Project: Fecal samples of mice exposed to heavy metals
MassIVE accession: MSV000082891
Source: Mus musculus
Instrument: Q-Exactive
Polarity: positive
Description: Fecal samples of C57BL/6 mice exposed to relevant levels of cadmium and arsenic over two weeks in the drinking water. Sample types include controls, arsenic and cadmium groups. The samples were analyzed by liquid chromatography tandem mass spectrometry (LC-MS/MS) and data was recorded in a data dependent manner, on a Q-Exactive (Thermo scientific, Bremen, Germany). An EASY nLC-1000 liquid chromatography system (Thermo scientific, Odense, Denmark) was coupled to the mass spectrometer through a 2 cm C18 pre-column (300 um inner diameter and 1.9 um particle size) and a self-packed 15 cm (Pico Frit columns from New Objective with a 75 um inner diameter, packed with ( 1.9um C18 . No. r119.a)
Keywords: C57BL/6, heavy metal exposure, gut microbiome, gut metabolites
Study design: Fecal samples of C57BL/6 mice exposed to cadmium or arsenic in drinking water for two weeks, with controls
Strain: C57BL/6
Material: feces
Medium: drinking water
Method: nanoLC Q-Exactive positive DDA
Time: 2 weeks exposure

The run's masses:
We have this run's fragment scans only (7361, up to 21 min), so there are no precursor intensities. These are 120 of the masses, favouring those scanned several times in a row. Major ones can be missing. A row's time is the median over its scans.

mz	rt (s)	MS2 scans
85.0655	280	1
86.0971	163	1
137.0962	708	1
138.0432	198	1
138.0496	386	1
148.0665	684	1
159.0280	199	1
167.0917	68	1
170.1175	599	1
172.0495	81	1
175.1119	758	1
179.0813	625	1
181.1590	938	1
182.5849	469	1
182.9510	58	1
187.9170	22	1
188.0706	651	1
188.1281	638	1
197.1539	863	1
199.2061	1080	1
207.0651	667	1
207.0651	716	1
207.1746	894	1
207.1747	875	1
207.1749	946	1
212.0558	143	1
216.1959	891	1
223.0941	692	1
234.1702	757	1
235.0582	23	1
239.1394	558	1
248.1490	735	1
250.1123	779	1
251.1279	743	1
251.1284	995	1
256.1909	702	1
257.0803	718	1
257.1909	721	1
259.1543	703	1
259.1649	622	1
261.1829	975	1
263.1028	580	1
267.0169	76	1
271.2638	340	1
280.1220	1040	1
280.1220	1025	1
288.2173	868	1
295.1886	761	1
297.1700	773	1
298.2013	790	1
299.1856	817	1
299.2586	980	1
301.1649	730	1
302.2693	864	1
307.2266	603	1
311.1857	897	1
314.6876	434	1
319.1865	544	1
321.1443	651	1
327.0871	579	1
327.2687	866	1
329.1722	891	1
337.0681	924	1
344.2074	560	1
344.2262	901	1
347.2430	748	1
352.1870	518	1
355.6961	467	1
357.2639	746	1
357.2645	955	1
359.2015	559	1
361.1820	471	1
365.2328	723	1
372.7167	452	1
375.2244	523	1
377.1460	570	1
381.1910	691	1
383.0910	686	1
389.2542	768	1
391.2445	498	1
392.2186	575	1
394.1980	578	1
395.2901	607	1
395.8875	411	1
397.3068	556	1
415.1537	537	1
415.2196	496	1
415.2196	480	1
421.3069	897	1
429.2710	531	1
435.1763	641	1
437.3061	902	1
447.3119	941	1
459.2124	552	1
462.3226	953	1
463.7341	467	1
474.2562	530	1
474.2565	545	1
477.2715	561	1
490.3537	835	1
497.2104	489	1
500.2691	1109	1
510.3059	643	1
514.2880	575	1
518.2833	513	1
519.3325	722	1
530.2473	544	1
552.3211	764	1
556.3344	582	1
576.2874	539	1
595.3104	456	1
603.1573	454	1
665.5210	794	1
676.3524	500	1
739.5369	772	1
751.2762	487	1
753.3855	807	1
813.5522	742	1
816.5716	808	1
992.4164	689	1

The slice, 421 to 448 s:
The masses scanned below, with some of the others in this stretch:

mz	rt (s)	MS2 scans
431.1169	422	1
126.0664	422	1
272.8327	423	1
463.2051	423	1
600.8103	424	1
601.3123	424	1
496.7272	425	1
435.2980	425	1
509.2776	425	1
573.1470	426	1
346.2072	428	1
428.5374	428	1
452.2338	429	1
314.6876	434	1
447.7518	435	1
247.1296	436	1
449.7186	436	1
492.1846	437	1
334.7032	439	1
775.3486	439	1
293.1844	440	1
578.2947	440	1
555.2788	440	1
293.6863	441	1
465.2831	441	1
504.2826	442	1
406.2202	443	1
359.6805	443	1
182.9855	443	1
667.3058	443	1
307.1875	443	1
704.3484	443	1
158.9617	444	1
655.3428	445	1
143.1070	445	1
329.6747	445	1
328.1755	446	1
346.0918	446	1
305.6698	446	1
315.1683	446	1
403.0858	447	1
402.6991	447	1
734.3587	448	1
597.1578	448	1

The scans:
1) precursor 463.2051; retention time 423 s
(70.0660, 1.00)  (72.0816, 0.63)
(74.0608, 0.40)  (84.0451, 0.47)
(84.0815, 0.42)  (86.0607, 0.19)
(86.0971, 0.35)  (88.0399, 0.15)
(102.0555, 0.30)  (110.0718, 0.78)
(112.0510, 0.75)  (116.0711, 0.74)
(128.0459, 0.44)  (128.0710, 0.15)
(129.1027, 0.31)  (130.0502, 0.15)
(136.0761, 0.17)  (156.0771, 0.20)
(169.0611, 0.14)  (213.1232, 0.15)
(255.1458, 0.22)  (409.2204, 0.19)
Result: Low-mass fragments fit 169.0611 C7H9N2O3+, 156.0771 C6H10N3O2+, 130.0502 C5H8NO3+, 116.0711 C5H10NO2+, 112.0510 C4H6N3O+, 110.0718 C5H8N3+, 102.0555 C4H8NO2+, 88.0399 C3H6NO2+, 86.0971 C5H12N+, 86.0607 C4H8NO+, 84.0815 C5H10N+, 84.0451 C4H6NO+, 74.0608 C3H8NO+, 72.0816 C4H10N+, 70.0660 C4H8N+. Ranked ion formulas (unconfirmed): C18H31N4O10+ 0.11.

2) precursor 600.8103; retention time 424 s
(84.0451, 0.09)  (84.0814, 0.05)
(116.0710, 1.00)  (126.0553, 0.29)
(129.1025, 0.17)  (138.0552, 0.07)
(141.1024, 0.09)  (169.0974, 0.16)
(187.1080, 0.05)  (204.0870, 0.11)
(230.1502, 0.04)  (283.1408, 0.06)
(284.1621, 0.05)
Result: Low-mass fragments fit 116.0710 C5H10NO2+, 84.0451 C4H6NO+.

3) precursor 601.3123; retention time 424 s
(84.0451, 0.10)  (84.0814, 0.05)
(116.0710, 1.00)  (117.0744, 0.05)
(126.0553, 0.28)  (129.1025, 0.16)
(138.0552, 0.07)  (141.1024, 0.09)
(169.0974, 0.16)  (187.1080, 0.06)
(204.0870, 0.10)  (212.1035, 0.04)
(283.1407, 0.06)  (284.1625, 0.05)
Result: Low-mass fragments fit 116.0710 C5H10NO2+, 84.0814 C5H10N+, 84.0451 C4H6NO+. Ranked ion formulas (unconfirmed): C32H45N2O9+ 0.13.

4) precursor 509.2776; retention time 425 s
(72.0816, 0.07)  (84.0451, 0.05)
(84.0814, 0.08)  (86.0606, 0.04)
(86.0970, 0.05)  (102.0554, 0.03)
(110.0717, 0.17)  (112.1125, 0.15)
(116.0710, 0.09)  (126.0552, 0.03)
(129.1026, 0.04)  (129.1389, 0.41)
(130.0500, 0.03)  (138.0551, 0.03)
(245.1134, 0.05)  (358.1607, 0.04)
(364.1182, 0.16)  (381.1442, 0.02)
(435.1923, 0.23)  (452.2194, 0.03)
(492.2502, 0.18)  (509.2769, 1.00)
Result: Ion C28H37N4O5+, likely [M+H]+ of C28H36N4O5; structure open. A better scan would help confirm this.
Annotated peaks:
- m/z 72.0816 C4H10N+
- m/z 84.0451 C4H6NO+
- m/z 84.0814 C5H10N+
- m/z 86.0606 C4H8NO+
- m/z 86.0970 C5H12N+
- m/z 102.0554 C4H8NO2+
- m/z 110.0717 C5H8N3+
- m/z 112.1125 C7H14N+
- m/z 116.0710 C5H10NO2+
- m/z 126.0552 C6H8NO2+
- m/z 129.1026 C6H13N2O+
- m/z 129.1389 C7H17N2+
- m/z 130.0500 C5H8NO3+
- m/z 138.0551 C7H8NO2+
- m/z 245.1134 C10H17N2O5+
- m/z 435.1923 C25H27N2O5+ (C3H10N2 lost)
- m/z 452.2194 C25H30N3O5+ (C3H7N lost)
- m/z 492.2502 C28H34N3O5+ (NH3 lost)
- m/z 509.2769 precursor

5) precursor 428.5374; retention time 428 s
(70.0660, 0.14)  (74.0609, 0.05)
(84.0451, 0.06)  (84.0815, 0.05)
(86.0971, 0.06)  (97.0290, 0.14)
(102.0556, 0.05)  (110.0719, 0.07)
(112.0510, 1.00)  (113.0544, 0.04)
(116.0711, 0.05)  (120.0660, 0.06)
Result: Low-mass fragments fit 120.0660 C4H10NO3+, 116.0711 C5H10NO2+, 112.0510 C4H6N3O+, 102.0556 C4H8NO2+, 97.0290 C5H5O2+, 86.0971 C5H12N+, 84.0451 C4H6NO+, 74.0609 C3H8NO+, 70.0660 C4H8N+.

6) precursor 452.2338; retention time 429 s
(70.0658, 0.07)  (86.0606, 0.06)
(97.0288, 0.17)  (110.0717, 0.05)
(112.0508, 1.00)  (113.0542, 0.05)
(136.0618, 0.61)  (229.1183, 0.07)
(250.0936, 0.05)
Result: Low-mass fragments fit 112.0508 C4H6N3O+, 97.0288 C5H5O2+, 86.0606 C4H8NO+, 70.0658 C4H8N+.

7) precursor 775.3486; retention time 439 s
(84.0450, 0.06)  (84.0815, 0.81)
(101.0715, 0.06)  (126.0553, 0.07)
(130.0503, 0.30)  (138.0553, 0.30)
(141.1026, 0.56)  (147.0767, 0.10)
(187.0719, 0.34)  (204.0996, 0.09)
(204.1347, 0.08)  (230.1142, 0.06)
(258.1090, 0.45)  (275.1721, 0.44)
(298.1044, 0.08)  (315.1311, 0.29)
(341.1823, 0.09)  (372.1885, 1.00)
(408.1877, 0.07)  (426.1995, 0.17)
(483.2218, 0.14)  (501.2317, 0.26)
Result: Tentative composition C40H51N6O8S+.
Annotated peaks:
- m/z 84.0450 C4H6NO+
- m/z 84.0815 C5H10N+
- m/z 101.0715 C4H9N2O+
- m/z 126.0553 C6H8NO2+
- m/z 130.0503 C5H8NO3+
- m/z 138.0553 C7H8NO2+
- m/z 141.1026 C7H13N2O+
- m/z 147.0767 C5H11N2O3+
- m/z 187.0719 C7H11N2O4+
- m/z 204.0996 C7H14N3O4+
- m/z 204.1347 C8H18N3O3+
- m/z 230.1142 C9H16N3O4+
- m/z 258.1090 C10H16N3O5+
- m/z 275.1721 C11H23N4O4+
- m/z 298.1044 C12H16N3O6+
- m/z 315.1311 C12H19N4O6+

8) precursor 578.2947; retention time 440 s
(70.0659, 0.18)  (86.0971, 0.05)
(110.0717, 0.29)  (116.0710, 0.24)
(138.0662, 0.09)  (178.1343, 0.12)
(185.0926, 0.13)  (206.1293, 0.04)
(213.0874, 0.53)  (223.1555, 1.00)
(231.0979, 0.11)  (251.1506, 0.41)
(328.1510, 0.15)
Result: Ion C26H40N7O8+, likely [M+H]+ of C26H39N7O8; structure open.
Annotated peaks:
- m/z 70.0659 C4H8N+
- m/z 86.0971 C5H12N+
- m/z 110.0717 C5H8N3+
- m/z 116.0710 C5H10NO2+
- m/z 138.0662 C6H8N3O+
- m/z 178.1343 C10H16N3+
- m/z 185.0926 C8H13N2O3+
- m/z 206.1293 C11H16N3O+
- m/z 213.0874 C9H13N2O4+
- m/z 231.0979 C9H15N2O5+
- m/z 328.1510 C14H22N3O6+

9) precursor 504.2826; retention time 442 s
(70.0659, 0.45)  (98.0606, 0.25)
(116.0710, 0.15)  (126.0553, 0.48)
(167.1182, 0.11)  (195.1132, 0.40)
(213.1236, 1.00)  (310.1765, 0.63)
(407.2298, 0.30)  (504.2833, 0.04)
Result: [M+H]+ of C25H37N5O6; a weak lead is O=C(O)C1CCCN1C(=O)C1CCCN1C(=O)C1CCCN1C(=O)C1CCCN1C(=O)C1CCCN1 or something close to it.
Annotated peaks:
- m/z 70.0659 C4H8N+
- m/z 98.0606 C5H8NO+
- m/z 116.0710 C5H10NO2+
- m/z 126.0553 C6H8NO2+
- m/z 167.1182 C9H15N2O+
- m/z 195.1132 C10H15N2O2+
- m/z 213.1236 C10H17N2O3+
- m/z 310.1765 C15H24N3O4+
- m/z 407.2298 C20H31N4O5+ (C5H7NO lost)
- m/z 504.2833 precursor

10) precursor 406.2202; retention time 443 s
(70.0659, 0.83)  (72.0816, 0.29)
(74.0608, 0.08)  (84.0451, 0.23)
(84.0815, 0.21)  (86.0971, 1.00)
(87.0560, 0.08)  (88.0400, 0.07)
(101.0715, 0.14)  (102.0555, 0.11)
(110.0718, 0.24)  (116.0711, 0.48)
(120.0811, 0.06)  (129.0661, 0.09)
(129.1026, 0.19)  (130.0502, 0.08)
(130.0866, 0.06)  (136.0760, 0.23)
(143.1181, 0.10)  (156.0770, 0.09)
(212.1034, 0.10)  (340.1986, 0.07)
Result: Low-mass fragments fit 156.0770 C6H10N3O2+, 130.0502 C5H8NO3+, 129.0661 C5H9N2O2+, 120.0811 C8H10N+, 116.0711 C5H10NO2+, 110.0718 C5H8N3+, 102.0555 C4H8NO2+, 101.0715 C4H9N2O+, 88.0400 C3H6NO2+, 87.0560 C3H7N2O+, 86.0971 C5H12N+, 84.0815 C5H10N+, 84.0451 C4H6NO+, 74.0608 C3H8NO+, 72.0816 C4H10N+, 70.0659 C4H8N+.

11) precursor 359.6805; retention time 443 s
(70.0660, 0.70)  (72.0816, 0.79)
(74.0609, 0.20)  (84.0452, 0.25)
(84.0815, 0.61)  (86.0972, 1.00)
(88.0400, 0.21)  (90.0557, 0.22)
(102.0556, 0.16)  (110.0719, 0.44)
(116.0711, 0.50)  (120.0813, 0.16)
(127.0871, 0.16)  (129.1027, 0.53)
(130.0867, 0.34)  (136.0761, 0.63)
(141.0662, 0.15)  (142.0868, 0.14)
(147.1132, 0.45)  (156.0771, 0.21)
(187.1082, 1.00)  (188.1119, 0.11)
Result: Low-mass fragments fit 156.0771 C6H10N3O2+, 147.1132 C6H15N2O2+, 141.0662 C6H9N2O2+, 120.0813 C8H10N+, 116.0711 C5H10NO2+, 110.0719 C5H8N3+, 102.0556 C4H8NO2+, 90.0557 C3H8NO2+, 88.0400 C3H6NO2+, 86.0972 C5H12N+, 84.0815 C5H10N+, 84.0452 C4H6NO+, 74.0609 C3H8NO+, 72.0816 C4H10N+, 70.0660 C4H8N+.

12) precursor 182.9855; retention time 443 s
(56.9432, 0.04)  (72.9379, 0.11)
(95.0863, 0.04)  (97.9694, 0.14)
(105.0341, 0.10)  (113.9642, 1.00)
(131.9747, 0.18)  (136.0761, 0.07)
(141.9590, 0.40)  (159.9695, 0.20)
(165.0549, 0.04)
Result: Reads as inorganic or metal-containing ion.

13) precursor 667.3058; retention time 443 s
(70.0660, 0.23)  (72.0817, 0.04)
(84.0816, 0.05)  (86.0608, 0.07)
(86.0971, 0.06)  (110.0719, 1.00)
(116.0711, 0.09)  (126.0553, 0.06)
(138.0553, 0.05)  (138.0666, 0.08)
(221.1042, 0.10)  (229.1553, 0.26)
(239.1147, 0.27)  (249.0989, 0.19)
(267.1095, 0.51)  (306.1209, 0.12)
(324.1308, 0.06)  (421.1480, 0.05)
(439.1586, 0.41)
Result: Low-mass fragments fit 138.0666 C6H8N3O+, 116.0711 C5H10NO2+, 110.0719 C5H8N3+, 86.0971 C5H12N+, 86.0608 C4H8NO+, 84.0816 C5H10N+, 70.0660 C4H8N+.

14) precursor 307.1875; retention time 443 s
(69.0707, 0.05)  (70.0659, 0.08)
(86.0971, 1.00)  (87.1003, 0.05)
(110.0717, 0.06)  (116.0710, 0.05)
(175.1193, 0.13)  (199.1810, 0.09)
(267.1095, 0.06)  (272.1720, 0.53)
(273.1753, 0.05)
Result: Low-mass fragments fit 116.0710 C5H10NO2+, 110.0717 C5H8N3+, 86.0971 C5H12N+, 70.0659 C4H8N+.

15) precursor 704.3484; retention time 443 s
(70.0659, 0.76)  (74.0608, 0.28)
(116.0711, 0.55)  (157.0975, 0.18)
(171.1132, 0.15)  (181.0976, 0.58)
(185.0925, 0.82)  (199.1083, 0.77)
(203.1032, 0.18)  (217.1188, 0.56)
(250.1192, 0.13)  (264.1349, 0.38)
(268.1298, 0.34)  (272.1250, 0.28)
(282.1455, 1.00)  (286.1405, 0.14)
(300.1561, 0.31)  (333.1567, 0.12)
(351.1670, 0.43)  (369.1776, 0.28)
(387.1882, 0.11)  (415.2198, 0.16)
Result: Tentative composition C29H50N7O13+.
Annotated peaks:
- m/z 70.0659 C4H8N+
- m/z 74.0608 C3H8NO+
- m/z 116.0711 C5H10NO2+
- m/z 157.0975 C7H13N2O2+
- m/z 171.1132 C8H15N2O2+
- m/z 181.0976 C9H13N2O2+
- m/z 185.0925 C8H13N2O3+
- m/z 199.1083 C9H15N2O3+
- m/z 203.1032 C8H15N2O4+
- m/z 217.1188 C9H17N2O4+
- m/z 250.1192 C12H16N3O3+
- m/z 264.1349 C13H18N3O3+
- m/z 268.1298 C12H18N3O4+
- m/z 272.1250 C11H18N3O5+
- m/z 282.1455 C13H20N3O4+
- m/z 286.1405 C12H20N3O5+
- m/z 300.1561 C13H22N3O5+

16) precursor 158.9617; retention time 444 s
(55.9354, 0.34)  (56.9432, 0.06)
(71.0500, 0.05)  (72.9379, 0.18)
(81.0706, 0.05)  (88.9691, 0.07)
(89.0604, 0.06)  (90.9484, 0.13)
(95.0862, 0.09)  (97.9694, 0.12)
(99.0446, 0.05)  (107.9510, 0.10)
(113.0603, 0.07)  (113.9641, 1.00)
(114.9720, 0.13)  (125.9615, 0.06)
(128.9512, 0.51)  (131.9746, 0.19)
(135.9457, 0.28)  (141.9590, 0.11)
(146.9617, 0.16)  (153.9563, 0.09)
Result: Reads as salt cluster ion.

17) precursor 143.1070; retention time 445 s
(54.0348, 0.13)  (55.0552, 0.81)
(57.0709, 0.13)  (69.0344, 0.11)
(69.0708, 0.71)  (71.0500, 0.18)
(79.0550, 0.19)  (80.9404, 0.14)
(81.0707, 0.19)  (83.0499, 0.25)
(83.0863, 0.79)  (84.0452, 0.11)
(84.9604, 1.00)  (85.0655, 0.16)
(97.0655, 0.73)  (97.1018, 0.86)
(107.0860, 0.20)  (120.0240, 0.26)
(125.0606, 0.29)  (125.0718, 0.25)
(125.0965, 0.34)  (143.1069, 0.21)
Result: Ion C8H15O2+, likely [M+H]+ of C8H14O2; structure open.
Annotated peaks:
- m/z 55.0552 C4H7+ (C4H8O2 lost)
- m/z 57.0709 C4H9+ (C4H6O2 lost)
- m/z 69.0344 C4H5O+ (C4H10O lost)
- m/z 69.0708 C5H9+ (C3H6O2 lost)
- m/z 71.0500 C4H7O+ (C4H8O lost)
- m/z 79.0550 C6H7+
- m/z 81.0707 C6H9+ (C2H6O2 lost)
- m/z 83.0499 C5H7O+ (C3H8O lost)
- m/z 83.0863 C6H11+ (C2H4O2 lost)
- m/z 85.0655 C5H9O+ (C3H6O lost)
- m/z 97.0655 C6H9O+ (C2H6O lost)
- m/z 97.1018 C7H13+ (CH2O2 lost)
- m/z 107.0860 C8H11+ (2 H2O lost)
- m/z 125.0965 C8H13O+ (H2O lost)
- m/z 143.1069 precursor

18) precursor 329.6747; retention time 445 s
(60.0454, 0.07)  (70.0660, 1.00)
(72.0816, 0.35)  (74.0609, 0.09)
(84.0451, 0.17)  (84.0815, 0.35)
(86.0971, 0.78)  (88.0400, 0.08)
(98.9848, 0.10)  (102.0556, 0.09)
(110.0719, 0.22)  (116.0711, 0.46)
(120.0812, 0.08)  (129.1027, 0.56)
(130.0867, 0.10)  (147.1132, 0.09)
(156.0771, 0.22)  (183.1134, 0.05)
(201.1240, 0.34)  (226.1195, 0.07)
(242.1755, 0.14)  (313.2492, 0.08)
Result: Low-mass fragments fit 120.0812 C8H10N+, 116.0711 C5H10NO2+, 110.0719 C5H8N3+, 102.0556 C4H8NO2+, 88.0400 C3H6NO2+, 86.0971 C5H12N+, 84.0815 C5H10N+, 84.0451 C4H6NO+, 74.0609 C3H8NO+, 72.0816 C4H10N+, 70.0660 C4H8N+, 60.0454 C2H6NO+.

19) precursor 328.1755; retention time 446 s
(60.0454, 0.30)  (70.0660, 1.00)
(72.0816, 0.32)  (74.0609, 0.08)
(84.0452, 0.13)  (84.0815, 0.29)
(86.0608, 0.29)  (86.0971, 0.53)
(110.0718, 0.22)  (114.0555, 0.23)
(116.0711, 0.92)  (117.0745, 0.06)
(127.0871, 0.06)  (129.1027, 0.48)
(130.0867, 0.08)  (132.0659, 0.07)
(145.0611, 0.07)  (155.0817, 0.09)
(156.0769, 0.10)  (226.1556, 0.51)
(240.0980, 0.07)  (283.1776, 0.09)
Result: Low-mass fragments fit 132.0659 C5H10NO3+, 116.0711 C5H10NO2+, 114.0555 C5H8NO2+, 86.0971 C5H12N+, 86.0608 C4H8NO+, 84.0815 C5H10N+, 84.0452 C4H6NO+, 74.0609 C3H8NO+, 72.0816 C4H10N+, 70.0660 C4H8N+, 60.0454 C2H6NO+. Ranked ion formulas (unconfirmed): C16H26NO6+ 0.66.

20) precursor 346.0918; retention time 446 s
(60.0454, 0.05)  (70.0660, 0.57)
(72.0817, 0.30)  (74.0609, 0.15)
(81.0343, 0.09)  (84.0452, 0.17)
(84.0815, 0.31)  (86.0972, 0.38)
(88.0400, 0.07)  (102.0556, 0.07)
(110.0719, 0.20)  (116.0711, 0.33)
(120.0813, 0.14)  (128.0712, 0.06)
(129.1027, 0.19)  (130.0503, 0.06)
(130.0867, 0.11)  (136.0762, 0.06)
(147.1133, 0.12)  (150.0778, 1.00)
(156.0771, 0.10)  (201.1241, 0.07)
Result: Low-mass fragments fit 156.0771 C6H10N3O2+, 147.1133 C6H15N2O2+, 130.0503 C5H8NO3+, 128.0712 C6H10NO2+, 120.0813 C8H10N+, 116.0711 C5H10NO2+, 102.0556 C4H8NO2+, 88.0400 C3H6NO2+, 86.0972 C5H12N+, 84.0815 C5H10N+, 84.0452 C4H6NO+, 81.0343 C5H5O+, 74.0609 C3H8NO+, 72.0817 C4H10N+, 70.0660 C4H8N+, 60.0454 C2H6NO+. Ranked ion formulas (unconfirmed): C11H17N5O6P+ 0.32.

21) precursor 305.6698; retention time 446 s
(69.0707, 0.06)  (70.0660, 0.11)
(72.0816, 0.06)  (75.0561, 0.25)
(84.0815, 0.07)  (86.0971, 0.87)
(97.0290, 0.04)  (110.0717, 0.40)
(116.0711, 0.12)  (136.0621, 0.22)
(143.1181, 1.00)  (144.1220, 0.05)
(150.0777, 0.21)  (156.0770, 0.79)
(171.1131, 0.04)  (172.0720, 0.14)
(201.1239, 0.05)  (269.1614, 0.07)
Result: Low-mass fragments fit 86.0971 C5H12N+, 84.0815 C5H10N+, 75.0561 C2H7N2O+, 72.0816 C4H10N+, 70.0660 C4H8N+, 69.0707 C5H9+.

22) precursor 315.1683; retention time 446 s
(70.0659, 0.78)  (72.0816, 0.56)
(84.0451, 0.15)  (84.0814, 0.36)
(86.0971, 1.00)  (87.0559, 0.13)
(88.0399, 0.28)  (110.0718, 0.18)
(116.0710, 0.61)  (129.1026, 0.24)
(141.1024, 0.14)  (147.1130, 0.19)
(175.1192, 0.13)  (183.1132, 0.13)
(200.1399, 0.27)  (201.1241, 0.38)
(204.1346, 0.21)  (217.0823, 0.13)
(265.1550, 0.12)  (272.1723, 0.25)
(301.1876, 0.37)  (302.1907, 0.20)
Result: Low-mass fragments fit 147.1130 C6H15N2O2+, 116.0710 C5H10NO2+, 110.0718 C5H8N3+, 88.0399 C3H6NO2+, 87.0559 C3H7N2O+, 86.0971 C5H12N+, 84.0814 C5H10N+, 84.0451 C4H6NO+, 72.0816 C4H10N+, 70.0659 C4H8N+.

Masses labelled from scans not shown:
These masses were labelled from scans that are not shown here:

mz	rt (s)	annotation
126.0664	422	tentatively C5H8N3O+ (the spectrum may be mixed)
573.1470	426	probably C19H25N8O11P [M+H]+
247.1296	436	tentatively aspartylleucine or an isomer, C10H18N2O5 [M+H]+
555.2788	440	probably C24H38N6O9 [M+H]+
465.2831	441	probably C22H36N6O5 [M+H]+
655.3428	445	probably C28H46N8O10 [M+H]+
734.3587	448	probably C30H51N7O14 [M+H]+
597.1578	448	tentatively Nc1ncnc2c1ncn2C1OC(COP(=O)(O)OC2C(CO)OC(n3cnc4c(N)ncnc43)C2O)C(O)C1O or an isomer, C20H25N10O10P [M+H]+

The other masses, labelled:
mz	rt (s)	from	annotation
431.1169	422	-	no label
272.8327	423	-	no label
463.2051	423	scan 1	no label
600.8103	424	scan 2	no label
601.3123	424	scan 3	no label
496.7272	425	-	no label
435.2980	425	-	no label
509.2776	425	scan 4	probably C28H36N4O5 [M+H]+
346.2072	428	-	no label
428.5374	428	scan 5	no label
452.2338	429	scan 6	no label
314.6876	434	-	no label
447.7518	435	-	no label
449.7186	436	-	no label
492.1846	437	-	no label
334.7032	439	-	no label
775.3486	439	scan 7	tentatively C40H51N6O8S+
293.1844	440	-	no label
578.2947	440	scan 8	probably C26H39N7O8 [M+H]+
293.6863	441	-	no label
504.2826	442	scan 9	tentatively O=C(O)C1CCCN1C(=O)C1CCCN1C(=O)C1CCCN1C(=O)C1CCCN1C(=O)C1CCCN1 or an isomer, C25H37N5O6 [M+H]+
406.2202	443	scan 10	no label
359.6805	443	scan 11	no label
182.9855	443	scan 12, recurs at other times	probably an inorganic or metal-containing ion (perhaps background, or a peak's tail)
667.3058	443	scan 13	no label
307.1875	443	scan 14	no label
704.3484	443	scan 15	tentatively C29H50N7O13+
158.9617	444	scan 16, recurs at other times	probably a salt cluster ion (perhaps background, or a peak's tail)
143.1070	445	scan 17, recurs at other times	probably C8H14O2 [M+H]+ (perhaps background, or a peak's tail)
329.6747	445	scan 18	no label
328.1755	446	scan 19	no label
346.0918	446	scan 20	no label
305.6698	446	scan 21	no label
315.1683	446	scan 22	no label
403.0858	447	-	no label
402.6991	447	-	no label